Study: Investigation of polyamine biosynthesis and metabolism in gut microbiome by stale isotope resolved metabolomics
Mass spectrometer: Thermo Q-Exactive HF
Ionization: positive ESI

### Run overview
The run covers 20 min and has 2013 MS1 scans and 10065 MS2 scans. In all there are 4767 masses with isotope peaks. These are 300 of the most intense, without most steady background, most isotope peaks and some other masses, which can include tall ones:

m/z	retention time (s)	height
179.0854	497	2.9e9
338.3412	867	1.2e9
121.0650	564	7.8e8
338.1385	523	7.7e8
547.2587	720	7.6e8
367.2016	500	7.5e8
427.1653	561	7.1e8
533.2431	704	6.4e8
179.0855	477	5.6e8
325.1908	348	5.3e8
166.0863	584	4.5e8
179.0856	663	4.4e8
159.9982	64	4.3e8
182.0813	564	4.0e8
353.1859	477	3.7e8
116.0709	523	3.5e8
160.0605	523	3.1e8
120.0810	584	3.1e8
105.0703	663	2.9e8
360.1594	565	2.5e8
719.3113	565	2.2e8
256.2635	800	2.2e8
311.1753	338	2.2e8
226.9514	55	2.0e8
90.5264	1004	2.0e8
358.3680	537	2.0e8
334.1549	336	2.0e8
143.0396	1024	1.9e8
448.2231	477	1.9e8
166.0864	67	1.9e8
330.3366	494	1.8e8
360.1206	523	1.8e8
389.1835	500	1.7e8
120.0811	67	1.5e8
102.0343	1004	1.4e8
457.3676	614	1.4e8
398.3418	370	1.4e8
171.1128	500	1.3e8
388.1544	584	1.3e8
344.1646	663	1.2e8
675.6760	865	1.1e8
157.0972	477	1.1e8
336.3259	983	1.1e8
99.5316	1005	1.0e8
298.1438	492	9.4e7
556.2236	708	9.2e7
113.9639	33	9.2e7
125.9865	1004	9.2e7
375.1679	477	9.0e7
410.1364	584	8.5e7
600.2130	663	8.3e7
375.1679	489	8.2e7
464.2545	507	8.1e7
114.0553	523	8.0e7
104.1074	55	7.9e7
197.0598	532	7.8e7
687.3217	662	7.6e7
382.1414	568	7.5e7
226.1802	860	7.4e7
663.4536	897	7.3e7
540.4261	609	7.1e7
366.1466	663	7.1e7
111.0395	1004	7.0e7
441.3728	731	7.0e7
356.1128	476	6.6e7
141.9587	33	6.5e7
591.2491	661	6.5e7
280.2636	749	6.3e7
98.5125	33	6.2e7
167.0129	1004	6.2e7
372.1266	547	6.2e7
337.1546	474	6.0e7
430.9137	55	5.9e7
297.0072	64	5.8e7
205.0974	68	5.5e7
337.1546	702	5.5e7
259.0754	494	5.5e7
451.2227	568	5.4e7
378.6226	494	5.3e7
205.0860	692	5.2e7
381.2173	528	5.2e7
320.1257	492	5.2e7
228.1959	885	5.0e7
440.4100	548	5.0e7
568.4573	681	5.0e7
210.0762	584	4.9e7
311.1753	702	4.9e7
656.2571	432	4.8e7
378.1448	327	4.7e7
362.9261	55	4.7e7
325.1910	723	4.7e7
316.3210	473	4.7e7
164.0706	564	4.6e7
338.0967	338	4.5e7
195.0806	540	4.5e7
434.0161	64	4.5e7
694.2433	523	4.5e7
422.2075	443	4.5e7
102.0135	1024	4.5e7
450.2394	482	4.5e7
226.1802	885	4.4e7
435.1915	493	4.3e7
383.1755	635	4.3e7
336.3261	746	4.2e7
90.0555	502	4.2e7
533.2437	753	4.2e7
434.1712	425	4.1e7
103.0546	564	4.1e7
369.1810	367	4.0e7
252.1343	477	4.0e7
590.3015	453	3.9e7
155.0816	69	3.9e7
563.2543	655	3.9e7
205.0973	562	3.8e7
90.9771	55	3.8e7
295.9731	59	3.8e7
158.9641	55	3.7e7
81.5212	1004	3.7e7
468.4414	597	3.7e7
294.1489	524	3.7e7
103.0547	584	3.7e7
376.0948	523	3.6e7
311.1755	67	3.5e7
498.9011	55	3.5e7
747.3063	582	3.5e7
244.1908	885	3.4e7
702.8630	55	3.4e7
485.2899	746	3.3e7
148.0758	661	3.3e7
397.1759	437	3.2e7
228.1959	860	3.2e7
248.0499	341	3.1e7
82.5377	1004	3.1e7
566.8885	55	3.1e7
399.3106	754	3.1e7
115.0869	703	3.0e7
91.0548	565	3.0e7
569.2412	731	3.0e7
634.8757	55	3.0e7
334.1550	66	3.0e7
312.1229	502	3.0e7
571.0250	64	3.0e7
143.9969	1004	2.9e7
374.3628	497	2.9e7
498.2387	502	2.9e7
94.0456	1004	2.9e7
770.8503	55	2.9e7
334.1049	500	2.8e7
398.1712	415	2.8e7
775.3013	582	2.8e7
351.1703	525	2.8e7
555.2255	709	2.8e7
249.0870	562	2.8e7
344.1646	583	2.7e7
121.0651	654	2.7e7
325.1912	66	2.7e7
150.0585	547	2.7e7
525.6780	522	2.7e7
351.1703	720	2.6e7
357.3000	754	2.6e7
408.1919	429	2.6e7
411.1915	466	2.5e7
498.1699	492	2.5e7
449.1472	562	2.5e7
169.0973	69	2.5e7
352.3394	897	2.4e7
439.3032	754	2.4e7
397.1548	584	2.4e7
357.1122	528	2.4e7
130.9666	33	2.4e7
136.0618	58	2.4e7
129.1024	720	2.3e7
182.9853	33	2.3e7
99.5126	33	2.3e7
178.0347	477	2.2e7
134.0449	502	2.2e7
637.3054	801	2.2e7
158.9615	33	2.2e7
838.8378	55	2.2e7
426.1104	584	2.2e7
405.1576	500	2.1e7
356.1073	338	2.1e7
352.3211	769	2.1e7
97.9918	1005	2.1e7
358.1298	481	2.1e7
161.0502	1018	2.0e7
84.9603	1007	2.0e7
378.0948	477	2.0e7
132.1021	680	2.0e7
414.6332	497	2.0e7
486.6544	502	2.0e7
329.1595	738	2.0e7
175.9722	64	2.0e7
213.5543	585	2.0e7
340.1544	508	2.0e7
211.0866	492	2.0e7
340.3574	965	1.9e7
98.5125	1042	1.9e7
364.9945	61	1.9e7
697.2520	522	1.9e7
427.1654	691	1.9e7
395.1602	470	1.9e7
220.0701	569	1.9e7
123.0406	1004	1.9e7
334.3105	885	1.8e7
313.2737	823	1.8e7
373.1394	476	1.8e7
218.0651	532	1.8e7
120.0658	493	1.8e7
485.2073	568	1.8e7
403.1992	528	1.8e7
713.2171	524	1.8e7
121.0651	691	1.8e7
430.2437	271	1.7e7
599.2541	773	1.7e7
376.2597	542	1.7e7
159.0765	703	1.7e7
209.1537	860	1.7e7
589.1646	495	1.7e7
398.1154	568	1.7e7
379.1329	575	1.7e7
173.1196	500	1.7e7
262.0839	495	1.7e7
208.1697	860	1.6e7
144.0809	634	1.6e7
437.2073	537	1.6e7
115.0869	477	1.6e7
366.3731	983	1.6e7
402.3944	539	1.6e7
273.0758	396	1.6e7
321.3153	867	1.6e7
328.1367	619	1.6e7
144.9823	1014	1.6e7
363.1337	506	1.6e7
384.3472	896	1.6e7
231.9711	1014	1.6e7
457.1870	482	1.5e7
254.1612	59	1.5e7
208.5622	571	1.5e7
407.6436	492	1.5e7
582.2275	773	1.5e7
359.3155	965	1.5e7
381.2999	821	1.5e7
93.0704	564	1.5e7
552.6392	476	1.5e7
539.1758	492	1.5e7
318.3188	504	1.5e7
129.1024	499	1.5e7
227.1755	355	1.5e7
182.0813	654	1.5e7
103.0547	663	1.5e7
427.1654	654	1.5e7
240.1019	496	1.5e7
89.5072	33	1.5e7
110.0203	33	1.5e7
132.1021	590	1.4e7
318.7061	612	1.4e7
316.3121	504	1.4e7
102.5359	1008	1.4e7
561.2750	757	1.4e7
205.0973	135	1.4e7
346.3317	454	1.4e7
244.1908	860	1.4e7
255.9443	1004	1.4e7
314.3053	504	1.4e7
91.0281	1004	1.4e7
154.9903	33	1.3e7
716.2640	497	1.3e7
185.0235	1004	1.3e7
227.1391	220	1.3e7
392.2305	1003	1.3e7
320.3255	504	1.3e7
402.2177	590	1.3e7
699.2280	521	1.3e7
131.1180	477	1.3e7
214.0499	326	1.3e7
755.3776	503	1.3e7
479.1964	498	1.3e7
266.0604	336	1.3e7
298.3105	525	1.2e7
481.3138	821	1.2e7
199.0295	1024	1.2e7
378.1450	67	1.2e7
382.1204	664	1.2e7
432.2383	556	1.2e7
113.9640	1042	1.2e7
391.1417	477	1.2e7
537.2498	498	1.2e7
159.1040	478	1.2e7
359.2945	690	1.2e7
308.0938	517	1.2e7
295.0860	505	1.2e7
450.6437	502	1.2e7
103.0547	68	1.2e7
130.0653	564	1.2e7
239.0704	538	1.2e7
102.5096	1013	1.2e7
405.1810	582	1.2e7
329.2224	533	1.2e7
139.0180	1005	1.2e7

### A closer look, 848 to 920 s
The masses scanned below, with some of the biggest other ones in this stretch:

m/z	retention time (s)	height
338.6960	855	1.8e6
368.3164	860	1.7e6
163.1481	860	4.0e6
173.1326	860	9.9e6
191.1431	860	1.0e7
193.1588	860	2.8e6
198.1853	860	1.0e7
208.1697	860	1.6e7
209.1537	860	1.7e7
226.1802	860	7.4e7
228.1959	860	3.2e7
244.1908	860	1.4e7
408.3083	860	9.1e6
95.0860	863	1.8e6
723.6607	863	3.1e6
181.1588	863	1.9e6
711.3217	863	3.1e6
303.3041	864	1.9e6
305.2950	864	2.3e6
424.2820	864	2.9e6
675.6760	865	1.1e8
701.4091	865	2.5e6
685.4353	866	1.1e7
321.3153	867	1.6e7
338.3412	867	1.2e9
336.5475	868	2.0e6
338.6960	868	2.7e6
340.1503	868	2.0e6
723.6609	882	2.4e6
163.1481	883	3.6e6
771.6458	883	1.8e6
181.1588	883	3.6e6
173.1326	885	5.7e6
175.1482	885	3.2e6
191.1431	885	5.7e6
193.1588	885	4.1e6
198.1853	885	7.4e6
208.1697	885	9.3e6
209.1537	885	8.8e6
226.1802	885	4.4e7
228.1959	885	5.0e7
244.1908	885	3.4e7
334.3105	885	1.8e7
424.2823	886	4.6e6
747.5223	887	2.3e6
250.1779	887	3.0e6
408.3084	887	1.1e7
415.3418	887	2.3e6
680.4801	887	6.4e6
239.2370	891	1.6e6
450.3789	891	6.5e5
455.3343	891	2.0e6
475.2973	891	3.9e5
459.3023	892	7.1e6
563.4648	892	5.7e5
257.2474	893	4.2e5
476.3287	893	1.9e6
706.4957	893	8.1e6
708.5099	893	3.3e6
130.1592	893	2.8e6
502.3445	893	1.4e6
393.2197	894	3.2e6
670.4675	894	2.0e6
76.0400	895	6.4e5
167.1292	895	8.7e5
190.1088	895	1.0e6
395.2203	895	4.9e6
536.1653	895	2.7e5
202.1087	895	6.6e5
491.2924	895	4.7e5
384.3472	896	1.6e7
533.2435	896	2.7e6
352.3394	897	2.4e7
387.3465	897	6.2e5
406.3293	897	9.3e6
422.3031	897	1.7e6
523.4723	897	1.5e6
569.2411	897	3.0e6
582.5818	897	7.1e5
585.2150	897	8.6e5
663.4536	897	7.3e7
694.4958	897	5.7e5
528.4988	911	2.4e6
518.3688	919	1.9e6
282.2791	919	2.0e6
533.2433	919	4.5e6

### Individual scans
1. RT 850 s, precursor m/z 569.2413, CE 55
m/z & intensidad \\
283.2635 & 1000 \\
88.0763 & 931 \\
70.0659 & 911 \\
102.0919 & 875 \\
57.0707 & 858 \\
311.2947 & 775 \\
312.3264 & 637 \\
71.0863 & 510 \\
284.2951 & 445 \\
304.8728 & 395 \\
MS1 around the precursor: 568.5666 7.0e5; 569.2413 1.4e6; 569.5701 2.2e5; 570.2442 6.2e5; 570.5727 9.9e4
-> C35H34N2NaO4+; most likely C35H34N2O4 as [M+Na]+. No structure assigned. Another ion of the same compound would help confirm this. Estimated probability 0.81.
Assigned peaks:
- m/z 57.0707 C4H9+
- m/z 70.0659 C4H8N+
- m/z 71.0863 C5H11+
- m/z 88.0763 C4H10NO+
- m/z 102.0919 C5H12NO+

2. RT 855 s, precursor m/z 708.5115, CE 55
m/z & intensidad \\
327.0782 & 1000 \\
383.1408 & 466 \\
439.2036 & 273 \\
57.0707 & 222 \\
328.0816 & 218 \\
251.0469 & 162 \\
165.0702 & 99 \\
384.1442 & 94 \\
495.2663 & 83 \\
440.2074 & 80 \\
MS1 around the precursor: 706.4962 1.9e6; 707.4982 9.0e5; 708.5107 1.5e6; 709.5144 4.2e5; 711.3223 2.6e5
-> Tentative composition C44H71NO4P+.

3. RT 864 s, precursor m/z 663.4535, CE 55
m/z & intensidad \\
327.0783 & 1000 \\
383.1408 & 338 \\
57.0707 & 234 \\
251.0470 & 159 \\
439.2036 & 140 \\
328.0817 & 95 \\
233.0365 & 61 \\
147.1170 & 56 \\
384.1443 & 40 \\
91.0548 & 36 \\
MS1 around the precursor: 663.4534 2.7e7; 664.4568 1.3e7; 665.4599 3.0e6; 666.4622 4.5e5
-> C42H64O4P+; most likely C42H63O4P as [M+H]+. No structure assigned.

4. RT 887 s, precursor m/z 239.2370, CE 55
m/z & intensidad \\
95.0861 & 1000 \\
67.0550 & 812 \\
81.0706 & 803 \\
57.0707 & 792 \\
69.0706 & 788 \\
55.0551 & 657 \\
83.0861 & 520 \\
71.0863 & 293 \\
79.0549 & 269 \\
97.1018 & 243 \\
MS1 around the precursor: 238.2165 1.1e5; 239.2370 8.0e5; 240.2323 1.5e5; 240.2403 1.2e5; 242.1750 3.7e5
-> Composition C16H31O+; not identified further. Estimated probability 1.00.
Assigned peaks:
- m/z 55.0551 C4H7+
- m/z 57.0707 C4H9+
- m/z 67.0550 C5H7+
- m/z 69.0706 C5H9+
- m/z 71.0863 C5H11+
- m/z 79.0549 C6H7+
- m/z 81.0706 C6H9+
- m/z 83.0861 C6H11+
- m/z 95.0861 C7H11+
- m/z 97.1018 C7H13+

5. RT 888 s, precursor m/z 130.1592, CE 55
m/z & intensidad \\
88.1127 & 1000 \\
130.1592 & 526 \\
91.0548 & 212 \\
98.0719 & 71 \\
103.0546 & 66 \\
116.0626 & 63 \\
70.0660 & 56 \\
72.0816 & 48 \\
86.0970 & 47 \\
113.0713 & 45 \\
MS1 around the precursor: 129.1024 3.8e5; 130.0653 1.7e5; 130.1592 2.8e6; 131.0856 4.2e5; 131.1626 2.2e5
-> Composition C8H20N+; not identified further. Estimated probability 1.00. Class: Organonitrogen compounds.
Assigned peaks:
- m/z 72.0816 C4H10N+ loss of C4H10
- m/z 86.0970 C5H12N+ loss of C3H8
- m/z 88.1127 C5H14N+ loss of C3H6
- m/z 130.1592 C8H20N+ precursor

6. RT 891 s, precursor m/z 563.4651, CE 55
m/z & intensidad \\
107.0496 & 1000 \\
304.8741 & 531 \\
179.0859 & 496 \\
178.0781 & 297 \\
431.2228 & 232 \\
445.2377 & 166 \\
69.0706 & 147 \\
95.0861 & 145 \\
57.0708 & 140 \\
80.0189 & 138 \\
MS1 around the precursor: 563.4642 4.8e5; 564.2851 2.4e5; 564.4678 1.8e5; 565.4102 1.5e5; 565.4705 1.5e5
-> Low-mass fragments fit 107.0496 C7H7O+, 95.0861 C7H11+, 69.0706 C5H9+. No formula scored well. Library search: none.

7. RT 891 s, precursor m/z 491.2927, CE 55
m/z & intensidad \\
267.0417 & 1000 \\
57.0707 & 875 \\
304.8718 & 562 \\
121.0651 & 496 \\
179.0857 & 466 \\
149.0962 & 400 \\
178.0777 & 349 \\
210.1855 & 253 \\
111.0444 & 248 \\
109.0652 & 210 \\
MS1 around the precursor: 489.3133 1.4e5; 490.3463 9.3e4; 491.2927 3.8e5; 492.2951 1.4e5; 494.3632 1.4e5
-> C28H44O5P+; most likely C28H43O5P as [M+H]+. No structure assigned. Estimated probability 0.91.
Assigned peaks:
- m/z 57.0707 C4H9+
- m/z 109.0652 C7H9O+
- m/z 111.0444 C6H7O2+
- m/z 121.0651 C8H9O+
- m/z 149.0962 C10H13O+
- m/z 178.0777 C14H10+•
- m/z 179.0857 C14H11+

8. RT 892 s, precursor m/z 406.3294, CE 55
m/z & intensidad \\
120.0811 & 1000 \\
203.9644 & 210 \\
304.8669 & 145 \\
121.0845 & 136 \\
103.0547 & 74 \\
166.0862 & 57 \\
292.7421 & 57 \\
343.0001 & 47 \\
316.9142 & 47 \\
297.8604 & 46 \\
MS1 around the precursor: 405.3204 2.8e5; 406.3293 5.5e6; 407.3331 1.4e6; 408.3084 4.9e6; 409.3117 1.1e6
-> Composition C23H45NNaO3+; not identified further. Another ion of the same compound would help confirm this. Estimated probability 0.98.
Assigned peaks:
- m/z 103.0547 C8H7+
- m/z 120.0811 C8H10N+

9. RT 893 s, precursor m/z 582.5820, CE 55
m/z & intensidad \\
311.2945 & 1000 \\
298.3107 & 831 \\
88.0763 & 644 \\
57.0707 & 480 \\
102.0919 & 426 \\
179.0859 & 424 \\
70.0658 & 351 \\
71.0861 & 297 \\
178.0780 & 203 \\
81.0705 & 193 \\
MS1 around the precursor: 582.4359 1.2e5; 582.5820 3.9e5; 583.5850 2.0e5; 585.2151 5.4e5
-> Tentative composition C37H76NO3+. Estimated probability 0.76.
Assigned peaks:
- m/z 57.0707 C4H9+
- m/z 71.0861 C5H11+
- m/z 81.0705 C6H9+
- m/z 298.3107 C19H40NO+

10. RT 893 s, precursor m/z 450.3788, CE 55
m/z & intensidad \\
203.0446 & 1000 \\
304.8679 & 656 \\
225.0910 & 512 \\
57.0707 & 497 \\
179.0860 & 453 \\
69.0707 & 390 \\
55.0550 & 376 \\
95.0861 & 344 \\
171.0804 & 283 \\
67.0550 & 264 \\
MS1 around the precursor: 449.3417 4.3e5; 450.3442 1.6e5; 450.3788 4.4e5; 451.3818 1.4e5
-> Tentative composition C24H52NO6+. A better scan would help confirm this.

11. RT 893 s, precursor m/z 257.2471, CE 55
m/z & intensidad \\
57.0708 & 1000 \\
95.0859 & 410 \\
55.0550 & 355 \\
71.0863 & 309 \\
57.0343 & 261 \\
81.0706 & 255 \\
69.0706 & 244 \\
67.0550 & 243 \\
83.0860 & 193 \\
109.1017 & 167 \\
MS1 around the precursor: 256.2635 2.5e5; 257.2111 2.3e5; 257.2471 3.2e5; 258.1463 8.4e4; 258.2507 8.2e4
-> Composition C16H33O2+; not identified further. Estimated probability 0.94.
Possible structures for C16H32O2 [M+H]+ (probability):
- Palmitic acid, CCCCCCCCCCCCCCCC(=O)O, p=0.18
- none of these, p=0.82
Assigned peaks:
- m/z 55.0550 C4H7+
- m/z 57.0343 C3H5O+
- m/z 57.0708 C4H9+
- m/z 67.0550 C5H7+
- m/z 69.0706 C5H9+
- m/z 71.0863 C5H11+
- m/z 81.0706 C6H9+
- m/z 83.0860 C6H11+
- m/z 95.0859 C7H11+
- m/z 109.1017 C8H13+

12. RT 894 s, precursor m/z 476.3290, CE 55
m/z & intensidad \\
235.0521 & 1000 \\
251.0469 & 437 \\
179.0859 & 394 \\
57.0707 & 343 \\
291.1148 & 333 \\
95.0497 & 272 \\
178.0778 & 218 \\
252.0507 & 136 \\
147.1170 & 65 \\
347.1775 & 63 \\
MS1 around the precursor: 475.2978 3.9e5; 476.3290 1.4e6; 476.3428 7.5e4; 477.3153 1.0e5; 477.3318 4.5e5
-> Tentative composition C28H47NO3P+. This spectrum alone may not be enough to confirm it. Estimated probability 0.61.
Assigned peaks:
- m/z 57.0707 C4H9+
- m/z 147.1170 C11H15+
- m/z 179.0859 C14H11+
- m/z 235.0521 C12H12O3P+
- m/z 291.1148 C16H20O3P+
- m/z 347.1775 C20H28O3P+

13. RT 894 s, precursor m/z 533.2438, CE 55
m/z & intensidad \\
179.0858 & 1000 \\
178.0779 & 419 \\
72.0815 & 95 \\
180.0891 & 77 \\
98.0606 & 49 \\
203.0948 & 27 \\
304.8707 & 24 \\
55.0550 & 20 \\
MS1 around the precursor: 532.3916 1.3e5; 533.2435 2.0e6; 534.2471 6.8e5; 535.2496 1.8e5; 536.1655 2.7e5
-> Composition C34H33N2O4+; not identified further. Estimated probability 0.93.
Assigned peaks:
- m/z 72.0815 C4H10N+
- m/z 98.0606 C5H8NO+
- m/z 178.0779 C14H10+•
- m/z 179.0858 C14H11+

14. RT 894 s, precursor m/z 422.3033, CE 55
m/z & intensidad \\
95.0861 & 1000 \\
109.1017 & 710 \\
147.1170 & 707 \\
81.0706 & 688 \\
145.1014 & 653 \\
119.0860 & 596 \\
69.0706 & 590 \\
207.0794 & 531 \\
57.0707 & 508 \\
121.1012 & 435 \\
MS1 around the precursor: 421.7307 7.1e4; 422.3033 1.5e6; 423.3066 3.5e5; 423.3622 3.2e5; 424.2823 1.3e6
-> Comes out with scan 8, and the two masses fit one molecule, C23H45NO3, as [M+Na]+ there and [M+K]+ here. That would make the ion C23H45KNO3+.
Assigned peaks:
- m/z 57.0707 C4H9+
- m/z 69.0706 C5H9+
- m/z 81.0706 C6H9+
- m/z 95.0861 C7H11+
- m/z 109.1017 C8H13+
- m/z 119.0860 C9H11+
- m/z 121.1012 C9H13+
- m/z 145.1014 C11H13+
- m/z 147.1170 C11H15+
- m/z 207.0794 C10H16KO2+

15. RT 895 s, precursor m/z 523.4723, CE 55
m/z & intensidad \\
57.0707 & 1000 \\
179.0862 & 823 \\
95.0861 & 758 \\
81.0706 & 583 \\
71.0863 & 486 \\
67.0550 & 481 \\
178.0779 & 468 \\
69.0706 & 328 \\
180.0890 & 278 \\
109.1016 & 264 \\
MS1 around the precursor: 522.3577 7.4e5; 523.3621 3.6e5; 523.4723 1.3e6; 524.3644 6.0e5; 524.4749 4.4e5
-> C33H63O4+; most likely C33H64O5 as [M+H-H2O]+. No structure assigned. Estimated probability 0.88. Class: Glycerolipids. A better scan would help confirm this.
Assigned peaks:
- m/z 57.0707 C4H9+
- m/z 67.0550 C5H7+
- m/z 69.0706 C5H9+
- m/z 71.0863 C5H11+
- m/z 81.0706 C6H9+
- m/z 95.0861 C7H11+
- m/z 109.1016 C8H13+

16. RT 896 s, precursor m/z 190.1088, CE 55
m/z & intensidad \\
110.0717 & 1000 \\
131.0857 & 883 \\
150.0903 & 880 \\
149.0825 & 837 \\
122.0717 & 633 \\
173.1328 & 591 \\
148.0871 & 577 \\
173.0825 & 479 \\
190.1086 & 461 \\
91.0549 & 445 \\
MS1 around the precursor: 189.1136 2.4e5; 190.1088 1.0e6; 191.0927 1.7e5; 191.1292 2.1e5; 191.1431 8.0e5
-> Tentative composition C9H12N5+. Estimated probability 0.78.
Assigned peaks:
- m/z 110.0717 C5H8N3+ loss of C4H4N2
- m/z 122.0717 C6H8N3+ loss of C3H4N2
- m/z 148.0871 C8H10N3+ loss of CH2N2
- m/z 149.0825 C7H9N4+ loss of C2H3N
- m/z 150.0903 C7H10N4+•
- m/z 173.0825 C9H9N4+ loss of NH3
- m/z 190.1086 C9H12N5+ precursor

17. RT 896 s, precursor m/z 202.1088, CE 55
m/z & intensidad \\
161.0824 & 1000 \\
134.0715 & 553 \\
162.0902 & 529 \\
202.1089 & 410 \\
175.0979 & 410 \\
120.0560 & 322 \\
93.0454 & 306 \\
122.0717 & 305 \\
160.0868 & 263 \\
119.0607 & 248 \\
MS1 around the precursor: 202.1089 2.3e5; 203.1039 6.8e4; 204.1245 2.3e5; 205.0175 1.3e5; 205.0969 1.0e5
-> Composition C10H12N5+; not identified further. Estimated probability 0.99.
Assigned peaks:
- m/z 93.0454 C5H5N2+
- m/z 119.0607 C7H7N2+ loss of C3H5N3
- m/z 120.0560 C6H6N3+ loss of C4H6N2
- m/z 122.0717 C6H8N3+ loss of C4H4N2
- m/z 134.0715 C7H8N3+ loss of C3H4N2
- m/z 160.0868 C9H10N3+ loss of CH2N2
- m/z 161.0824 C8H9N4+ loss of C2H3N
- m/z 162.0902 C8H10N4+•
- m/z 175.0979 C9H11N4+ loss of HCN
- m/z 202.1089 C10H12N5+ precursor

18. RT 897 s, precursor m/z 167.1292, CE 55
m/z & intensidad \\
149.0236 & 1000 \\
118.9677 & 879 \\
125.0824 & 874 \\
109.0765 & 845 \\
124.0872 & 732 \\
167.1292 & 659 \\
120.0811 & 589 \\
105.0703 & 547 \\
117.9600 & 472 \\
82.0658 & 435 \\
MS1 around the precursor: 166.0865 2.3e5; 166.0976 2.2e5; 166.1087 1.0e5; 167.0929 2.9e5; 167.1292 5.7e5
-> Tentative composition C8H15N4+. Estimated probability 0.81.
Assigned peaks:
- m/z 82.0658 C5H8N+ loss of C3H7N3
- m/z 109.0765 C6H9N2+ loss of C2H6N2
- m/z 124.0872 C6H10N3+ loss of C2H5N
- m/z 125.0824 C5H9N4+ loss of C3H6
- m/z 167.1292 C8H15N4+ precursor

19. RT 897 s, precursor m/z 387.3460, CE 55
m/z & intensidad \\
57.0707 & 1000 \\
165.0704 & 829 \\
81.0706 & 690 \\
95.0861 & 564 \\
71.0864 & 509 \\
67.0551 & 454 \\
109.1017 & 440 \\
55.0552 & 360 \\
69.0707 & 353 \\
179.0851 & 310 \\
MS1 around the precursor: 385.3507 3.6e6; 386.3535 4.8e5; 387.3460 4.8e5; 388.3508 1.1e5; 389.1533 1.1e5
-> C23H47O4+; most likely C23H46O4 as [M+H]+. No structure assigned. Estimated probability 0.92.
Assigned peaks:
- m/z 55.0552 C4H7+
- m/z 57.0707 C4H9+
- m/z 67.0551 C5H7+
- m/z 69.0707 C5H9+
- m/z 71.0864 C5H11+
- m/z 81.0706 C6H9+
- m/z 95.0861 C7H11+
- m/z 109.1017 C8H13+

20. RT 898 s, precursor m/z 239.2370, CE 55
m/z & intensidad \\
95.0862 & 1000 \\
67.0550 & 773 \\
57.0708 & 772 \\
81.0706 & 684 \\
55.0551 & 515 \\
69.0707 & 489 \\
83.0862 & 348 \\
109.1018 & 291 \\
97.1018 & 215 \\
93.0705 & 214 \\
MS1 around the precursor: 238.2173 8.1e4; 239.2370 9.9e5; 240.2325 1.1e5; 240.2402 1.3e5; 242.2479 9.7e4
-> Composition C16H31O+; not identified further. Estimated probability 1.00. Class: Fatty Acyls.
Assigned peaks:
- m/z 55.0551 C4H7+
- m/z 57.0708 C4H9+
- m/z 67.0550 C5H7+
- m/z 69.0707 C5H9+
- m/z 81.0706 C6H9+
- m/z 83.0862 C6H11+
- m/z 93.0705 C7H9+
- m/z 95.0862 C7H11+
- m/z 97.1018 C7H13+
- m/z 109.1018 C8H13+

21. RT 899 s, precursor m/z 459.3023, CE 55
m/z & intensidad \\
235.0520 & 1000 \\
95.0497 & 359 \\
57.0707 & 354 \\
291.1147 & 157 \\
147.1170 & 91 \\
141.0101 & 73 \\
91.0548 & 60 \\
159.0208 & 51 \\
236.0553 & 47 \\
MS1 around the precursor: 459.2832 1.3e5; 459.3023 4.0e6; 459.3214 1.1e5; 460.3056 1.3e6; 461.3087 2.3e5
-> Tentative composition C28H44O3P+. Estimated probability 0.58.
Possible structures for C28H43O3P [M+H]+ (probability):
- bis(2,4-ditert-butylphenyl) hydrogen phosphite, CC(C)(C)c1ccc(OP(O)Oc2ccc(C(C)(C)C)cc2C(C)(C)C)c(C(C)(C)C)c1, p=0.16
- bis(4-tert-butylphenyl) 2-ethylhexyl phosphite, CCCCC(CC)COP(Oc1ccc(C(C)(C)C)cc1)Oc1ccc(C(C)(C)C)cc1, p=0.04
- bis(3,5-ditert-butylphenyl) hydrogen phosphite, CC(C)(C)c1cc(OP(O)Oc2cc(C(C)(C)C)cc(C(C)(C)C)c2)cc(C(C)(C)C)c1, p=0.03
- none of these, p=0.77
Assigned peaks:
- m/z 57.0707 C4H9+
- m/z 91.0548 C7H7+
- m/z 147.1170 C11H15+
- m/z 159.0208 C6H8O3P+
- m/z 235.0520 C12H12O3P+

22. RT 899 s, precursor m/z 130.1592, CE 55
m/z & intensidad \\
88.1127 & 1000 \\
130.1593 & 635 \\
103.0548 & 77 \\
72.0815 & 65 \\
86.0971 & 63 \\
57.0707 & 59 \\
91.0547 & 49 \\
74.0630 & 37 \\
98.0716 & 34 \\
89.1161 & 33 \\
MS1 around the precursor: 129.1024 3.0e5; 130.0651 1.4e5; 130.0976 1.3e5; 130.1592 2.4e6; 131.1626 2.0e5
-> Composition C8H20N+; not identified further. Estimated probability 1.00. Class: Organonitrogen compounds. Possibly formed in the source.
Assigned peaks:
- m/z 57.0707 C4H9+ loss of C4H11N
- m/z 72.0815 C4H10N+ loss of C4H10
- m/z 86.0971 C5H12N+ loss of C3H8
- m/z 88.1127 C5H14N+ loss of C3H6
- m/z 130.1593 C8H20N+ precursor

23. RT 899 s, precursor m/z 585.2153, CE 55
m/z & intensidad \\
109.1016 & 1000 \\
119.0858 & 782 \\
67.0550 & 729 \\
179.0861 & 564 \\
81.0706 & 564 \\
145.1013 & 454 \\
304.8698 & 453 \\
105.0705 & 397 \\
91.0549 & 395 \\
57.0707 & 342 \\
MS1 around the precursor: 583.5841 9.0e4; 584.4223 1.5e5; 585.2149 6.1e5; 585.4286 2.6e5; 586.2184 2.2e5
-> Tentative composition C35H34KN2O4+. Another ion of the same compound would help confirm this. Estimated probability 0.71.
Assigned peaks:
- m/z 57.0707 C4H9+
- m/z 67.0550 C5H7+
- m/z 81.0706 C6H9+
- m/z 91.0549 C7H7+
- m/z 105.0705 C8H9+
- m/z 109.1016 C8H13+
- m/z 119.0858 C9H11+
- m/z 145.1013 C11H13+
- m/z 179.0861 C14H11+

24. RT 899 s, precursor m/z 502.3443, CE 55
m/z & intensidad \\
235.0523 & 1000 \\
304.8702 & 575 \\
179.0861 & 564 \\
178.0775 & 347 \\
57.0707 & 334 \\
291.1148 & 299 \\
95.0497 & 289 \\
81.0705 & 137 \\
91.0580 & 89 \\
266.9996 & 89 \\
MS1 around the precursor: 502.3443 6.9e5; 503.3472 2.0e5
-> Low-mass fragments fit 95.0497 C6H7O+, 81.0705 C6H9+. No formula scored well. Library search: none.

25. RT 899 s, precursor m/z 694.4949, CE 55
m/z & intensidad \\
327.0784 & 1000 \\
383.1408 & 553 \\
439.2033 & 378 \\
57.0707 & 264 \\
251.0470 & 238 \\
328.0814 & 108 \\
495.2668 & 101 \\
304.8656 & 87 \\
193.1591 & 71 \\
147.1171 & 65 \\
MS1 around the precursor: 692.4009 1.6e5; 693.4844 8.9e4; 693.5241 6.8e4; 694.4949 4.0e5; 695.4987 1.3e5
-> Tentative composition C43H69NO4P+. Estimated probability 0.73.
Assigned peaks:
- m/z 57.0707 C4H9+
- m/z 147.1171 C11H15+
- m/z 193.1591 C13H21O+
- m/z 251.0470 C12H12O4P+
- m/z 327.0784 C18H16O4P+
- m/z 495.2668 C30H40O4P+

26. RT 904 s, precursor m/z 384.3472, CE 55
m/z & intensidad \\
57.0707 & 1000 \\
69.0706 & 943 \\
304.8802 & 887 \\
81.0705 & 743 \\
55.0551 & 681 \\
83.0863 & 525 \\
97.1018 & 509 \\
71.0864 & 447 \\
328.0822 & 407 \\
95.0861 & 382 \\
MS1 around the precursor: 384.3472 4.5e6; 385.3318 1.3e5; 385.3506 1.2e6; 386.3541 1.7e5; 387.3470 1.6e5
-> This mass peaks at the same time as that of scan 8, and together they fit one molecule, C23H45NO3, as [M+Na]+ there and [M+H]+ here. The ion is then C23H46NO3+.
Assigned peaks:
- m/z 55.0551 C4H7+
- m/z 57.0707 C4H9+
- m/z 69.0706 C5H9+
- m/z 71.0864 C5H11+
- m/z 81.0705 C6H9+
- m/z 83.0863 C6H11+
- m/z 95.0861 C7H11+
- m/z 97.1018 C7H13+

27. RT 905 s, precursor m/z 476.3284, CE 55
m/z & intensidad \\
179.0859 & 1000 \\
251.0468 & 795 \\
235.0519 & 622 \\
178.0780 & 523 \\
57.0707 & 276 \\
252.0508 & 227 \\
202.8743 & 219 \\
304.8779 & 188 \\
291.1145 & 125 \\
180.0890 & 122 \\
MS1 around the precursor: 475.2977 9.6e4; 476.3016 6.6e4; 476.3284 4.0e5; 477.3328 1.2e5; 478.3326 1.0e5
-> No formula scored well. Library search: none.

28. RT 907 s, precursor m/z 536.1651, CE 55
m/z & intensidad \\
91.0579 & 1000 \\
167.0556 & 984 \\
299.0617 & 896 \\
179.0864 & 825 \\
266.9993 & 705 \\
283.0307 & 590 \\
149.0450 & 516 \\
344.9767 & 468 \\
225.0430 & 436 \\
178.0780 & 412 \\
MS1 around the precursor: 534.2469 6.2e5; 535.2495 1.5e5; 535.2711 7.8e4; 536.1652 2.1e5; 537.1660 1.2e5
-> Likely siloxane background ion. Estimated probability 0.95.

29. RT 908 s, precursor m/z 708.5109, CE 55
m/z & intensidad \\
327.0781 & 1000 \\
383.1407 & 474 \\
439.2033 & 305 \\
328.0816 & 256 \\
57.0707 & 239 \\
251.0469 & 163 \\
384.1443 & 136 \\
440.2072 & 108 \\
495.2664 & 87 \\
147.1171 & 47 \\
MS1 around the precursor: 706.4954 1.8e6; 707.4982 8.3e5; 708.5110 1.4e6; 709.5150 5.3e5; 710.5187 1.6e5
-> Tentative composition C44H71NO4P+.

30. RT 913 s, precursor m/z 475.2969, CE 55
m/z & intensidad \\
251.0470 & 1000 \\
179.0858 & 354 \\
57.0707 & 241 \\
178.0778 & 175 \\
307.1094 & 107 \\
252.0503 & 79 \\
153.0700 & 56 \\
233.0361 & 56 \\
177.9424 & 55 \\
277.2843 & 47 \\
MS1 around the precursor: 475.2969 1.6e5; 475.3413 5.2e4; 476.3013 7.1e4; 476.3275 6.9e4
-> C28H44O4P+; most likely C28H43O4P as [M+H]+. No structure assigned. Estimated probability 0.95. Class: Organic phosphoric acids and derivatives.
Possible structures for C28H43O4P [M+H]+ (probability):
- bis(2,4-ditert-butylphenyl) hydrogen phosphate, CC(C)(C)c1ccc(OP(=O)(O)Oc2ccc(C(C)(C)C)cc2C(C)(C)C)c(C(C)(C)C)c1, p=0.40
- CC(C)(C)CC(C)(C)c1ccc(OP(=O)(O)Oc2ccc(C(C)(C)CC(C)(C)C)cc2)cc1, p=0.12
- bis(2,6-ditert-butylphenyl) hydrogen phosphate, CC(C)(C)c1cccc(C(C)(C)C)c1OP(=O)(O)Oc1c(C(C)(C)C)cccc1C(C)(C)C, p=0.06
- bis(4-tert-butylphenyl) 2-ethylhexyl phosphate, CCCCC(CC)COP(=O)(Oc1ccc(C(C)(C)C)cc1)Oc1ccc(C(C)(C)C)cc1, p=0.04
- bis(3,5-ditert-butylphenyl) hydrogen phosphate, CC(C)(C)c1cc(OP(=O)(O)Oc2cc(C(C)(C)C)cc(C(C)(C)C)c2)cc(C(C)(C)C)c1, p=0.03
- none of these, p=0.35
Assigned peaks:
- m/z 57.0707 C4H9+
- m/z 153.0700 C12H9+
- m/z 178.0778 C14H10+•
- m/z 179.0858 C14H11+
- m/z 251.0470 C12H12O4P+

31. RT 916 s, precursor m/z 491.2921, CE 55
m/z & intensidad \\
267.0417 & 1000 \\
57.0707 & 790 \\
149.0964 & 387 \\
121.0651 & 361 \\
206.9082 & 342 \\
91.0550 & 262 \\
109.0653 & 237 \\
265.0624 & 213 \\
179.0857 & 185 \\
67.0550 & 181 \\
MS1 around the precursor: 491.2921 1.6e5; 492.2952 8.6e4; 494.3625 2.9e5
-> C28H44O5P+; most likely C28H43O5P as [M+H]+. No structure assigned. Estimated probability 0.89.
Assigned peaks:
- m/z 57.0707 C4H9+
- m/z 67.0550 C5H7+
- m/z 91.0550 C7H7+
- m/z 109.0653 C7H9O+
- m/z 121.0651 C8H9O+
- m/z 149.0964 C10H13O+
- m/z 179.0857 C14H11+

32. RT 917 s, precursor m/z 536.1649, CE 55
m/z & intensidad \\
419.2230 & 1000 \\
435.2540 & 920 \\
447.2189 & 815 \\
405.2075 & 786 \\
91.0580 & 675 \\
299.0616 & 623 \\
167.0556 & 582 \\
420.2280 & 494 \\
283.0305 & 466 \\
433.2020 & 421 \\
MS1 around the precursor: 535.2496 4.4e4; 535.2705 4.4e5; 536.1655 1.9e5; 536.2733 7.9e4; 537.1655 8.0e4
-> Likely siloxane background ion. A better scan would help confirm this. Estimated probability 0.93.

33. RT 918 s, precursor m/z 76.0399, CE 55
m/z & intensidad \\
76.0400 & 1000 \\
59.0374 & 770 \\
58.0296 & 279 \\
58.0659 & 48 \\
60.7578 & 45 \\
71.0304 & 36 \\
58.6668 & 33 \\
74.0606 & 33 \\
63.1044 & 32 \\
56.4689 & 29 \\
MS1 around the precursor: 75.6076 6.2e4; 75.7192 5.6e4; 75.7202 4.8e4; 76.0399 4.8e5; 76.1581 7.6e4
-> Tentative composition C2H6NO2+. Estimated probability 0.67.
Possible structures for C2H5NO2 [M+H]+ (probability):
- N,N-dihydroxyethenamine, C=CN(O)O, p=0.11
- Glycine, NCC(=O)O, p=0.08
- Nitroethane, CC[N+](=O)[O-], p=0.06
- 2-hydroxyacetamide, NC(=O)CO, p=0.05
- Acetohydroxamic acid, CC(=O)NO, p=0.04
- none of these, p=0.66
Assigned peaks:
- m/z 58.0296 C2H4NO+ loss of H2O
- m/z 76.0400 C2H6NO2+ precursor

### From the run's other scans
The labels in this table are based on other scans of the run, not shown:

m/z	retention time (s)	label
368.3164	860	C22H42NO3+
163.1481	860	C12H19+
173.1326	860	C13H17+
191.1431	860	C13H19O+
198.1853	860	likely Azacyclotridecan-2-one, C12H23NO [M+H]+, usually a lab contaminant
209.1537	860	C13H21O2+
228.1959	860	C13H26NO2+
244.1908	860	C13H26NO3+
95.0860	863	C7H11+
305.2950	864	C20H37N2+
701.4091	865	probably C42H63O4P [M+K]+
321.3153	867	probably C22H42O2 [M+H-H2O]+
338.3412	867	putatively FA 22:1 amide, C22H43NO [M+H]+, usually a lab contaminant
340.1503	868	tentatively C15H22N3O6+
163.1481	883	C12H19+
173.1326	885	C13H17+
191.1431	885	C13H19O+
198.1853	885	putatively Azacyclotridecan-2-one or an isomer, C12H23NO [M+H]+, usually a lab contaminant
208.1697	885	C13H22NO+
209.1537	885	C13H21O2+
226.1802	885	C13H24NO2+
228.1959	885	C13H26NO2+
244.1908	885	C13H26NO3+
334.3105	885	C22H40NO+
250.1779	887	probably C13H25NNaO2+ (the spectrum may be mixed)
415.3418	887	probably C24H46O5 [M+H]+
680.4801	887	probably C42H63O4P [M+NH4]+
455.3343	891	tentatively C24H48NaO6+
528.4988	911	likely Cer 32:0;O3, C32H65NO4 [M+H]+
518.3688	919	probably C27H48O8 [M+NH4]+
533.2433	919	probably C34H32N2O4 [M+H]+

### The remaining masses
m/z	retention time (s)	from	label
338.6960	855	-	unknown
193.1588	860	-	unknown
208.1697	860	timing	probably [M+H-2H2O]+ of the molecule that gives 244.1908 (C13H25NO3)
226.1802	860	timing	probably [M+H-H2O]+ of the molecule that gives 244.1908 (C13H25NO3)
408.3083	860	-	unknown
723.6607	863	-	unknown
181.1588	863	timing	probably [M+H-NH3]+ of the molecule that gives 198.1853 (likely Azacyclotridecan-2-one), usually a lab contaminant
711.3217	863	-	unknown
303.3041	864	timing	probably [M+H-2H2O]+ of the molecule that gives 321.3153 (C22H42O2)
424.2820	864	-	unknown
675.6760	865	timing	probably [2M+H]+ of the molecule that gives 338.3412 (putatively FA 22:1 amide), usually a lab contaminant
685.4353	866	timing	probably [M+Na]+ of the molecule that gives 701.4091 (C42H63O4P)
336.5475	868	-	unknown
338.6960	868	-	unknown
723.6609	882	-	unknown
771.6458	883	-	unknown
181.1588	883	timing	probably [M+H-NH3]+ of the molecule that gives 198.1853 (putatively Azacyclotridecan-2-one or an isomer), usually a lab contaminant
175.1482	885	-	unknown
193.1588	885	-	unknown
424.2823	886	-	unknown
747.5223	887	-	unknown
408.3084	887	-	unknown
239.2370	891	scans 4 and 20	C16H31O+
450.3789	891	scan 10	tentatively C24H52NO6+
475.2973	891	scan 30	probably C28H43O4P [M+H]+
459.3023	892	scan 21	tentatively C28H44O3P+
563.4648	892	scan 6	unknown
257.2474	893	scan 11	C16H33O2+
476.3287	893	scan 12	tentatively C28H47NO3P+
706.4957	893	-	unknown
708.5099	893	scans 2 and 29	tentatively C44H71NO4P+
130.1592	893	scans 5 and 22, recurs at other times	C8H20N+ (perhaps background, or a peak's tail)
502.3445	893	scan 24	unknown
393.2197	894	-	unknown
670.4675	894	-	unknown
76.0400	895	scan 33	tentatively C2H6NO2+
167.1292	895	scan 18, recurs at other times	tentatively C8H15N4+ (perhaps background, or a peak's tail)
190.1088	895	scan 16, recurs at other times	tentatively C9H12N5+ (perhaps background, or a peak's tail)
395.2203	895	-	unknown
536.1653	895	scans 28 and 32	probably a siloxane background ion
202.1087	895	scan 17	C10H12N5+
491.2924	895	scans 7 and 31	probably C28H43O5P [M+H]+
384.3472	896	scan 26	C23H46NO3+, which with 406.3293 and 422.3031 fits [M+H]+ of C23H45NO3
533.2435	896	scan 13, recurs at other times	C34H33N2O4+ (perhaps background, or a peak's tail)
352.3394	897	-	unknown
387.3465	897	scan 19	probably C23H46O4 [M+H]+
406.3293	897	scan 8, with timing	probably [M+Na]+ of the molecule that gives 384.3472 (C23H45NO3)
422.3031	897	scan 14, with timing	probably [M+K]+ of the molecule that gives 384.3472 (C23H45NO3)
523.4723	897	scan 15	probably C33H64O5 [M+H-H2O]+
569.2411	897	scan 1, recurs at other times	probably C35H34N2O4 [M+Na]+ (perhaps background, or a peak's tail)
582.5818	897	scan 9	tentatively C37H76NO3+
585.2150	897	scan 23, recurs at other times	tentatively C35H34KN2O4+ (perhaps background, or a peak's tail)
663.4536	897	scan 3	probably C42H63O4P [M+H]+
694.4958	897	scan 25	tentatively C43H69NO4P+
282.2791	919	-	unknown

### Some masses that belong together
- At 860 s, 2 masses probably come from one molecule, likely Azacyclotridecan-2-one (C12H23NO), usually a lab contaminant: 198.1853 [M+H]+ and 181.1588 [M+H-NH3]+.
- At 860 s, 3 masses probably come from one molecule, C13H25NO3: 244.1908 [M+H]+, 226.1802 [M+H-H2O]+ and 208.1697 [M+H-2H2O]+.
- At 865 s, 2 masses probably come from one molecule, C42H63O4P: 701.4091 [M+K]+ and 685.4353 [M+Na]+.
- At 867 s, 2 masses probably come from one molecule, putatively FA 22:1 amide (C22H43NO), usually a lab contaminant: 338.3412 [M+H]+ and 675.6760 [2M+H]+.
- At 867 s, 2 masses probably come from one molecule, C22H42O2: 321.3153 [M+H-H2O]+ and 303.3041 [M+H-2H2O]+.
- At 885 s, 2 masses probably come from one molecule, putatively Azacyclotridecan-2-one or an isomer (C12H23NO), usually a lab contaminant: 198.1853 [M+H]+ and 181.1588 [M+H-NH3]+.
- At 896 s, 3 masses probably come from one molecule, C23H45NO3: 384.3472 [M+H]+, 406.3293 [M+Na]+ and 422.3031 [M+K]+.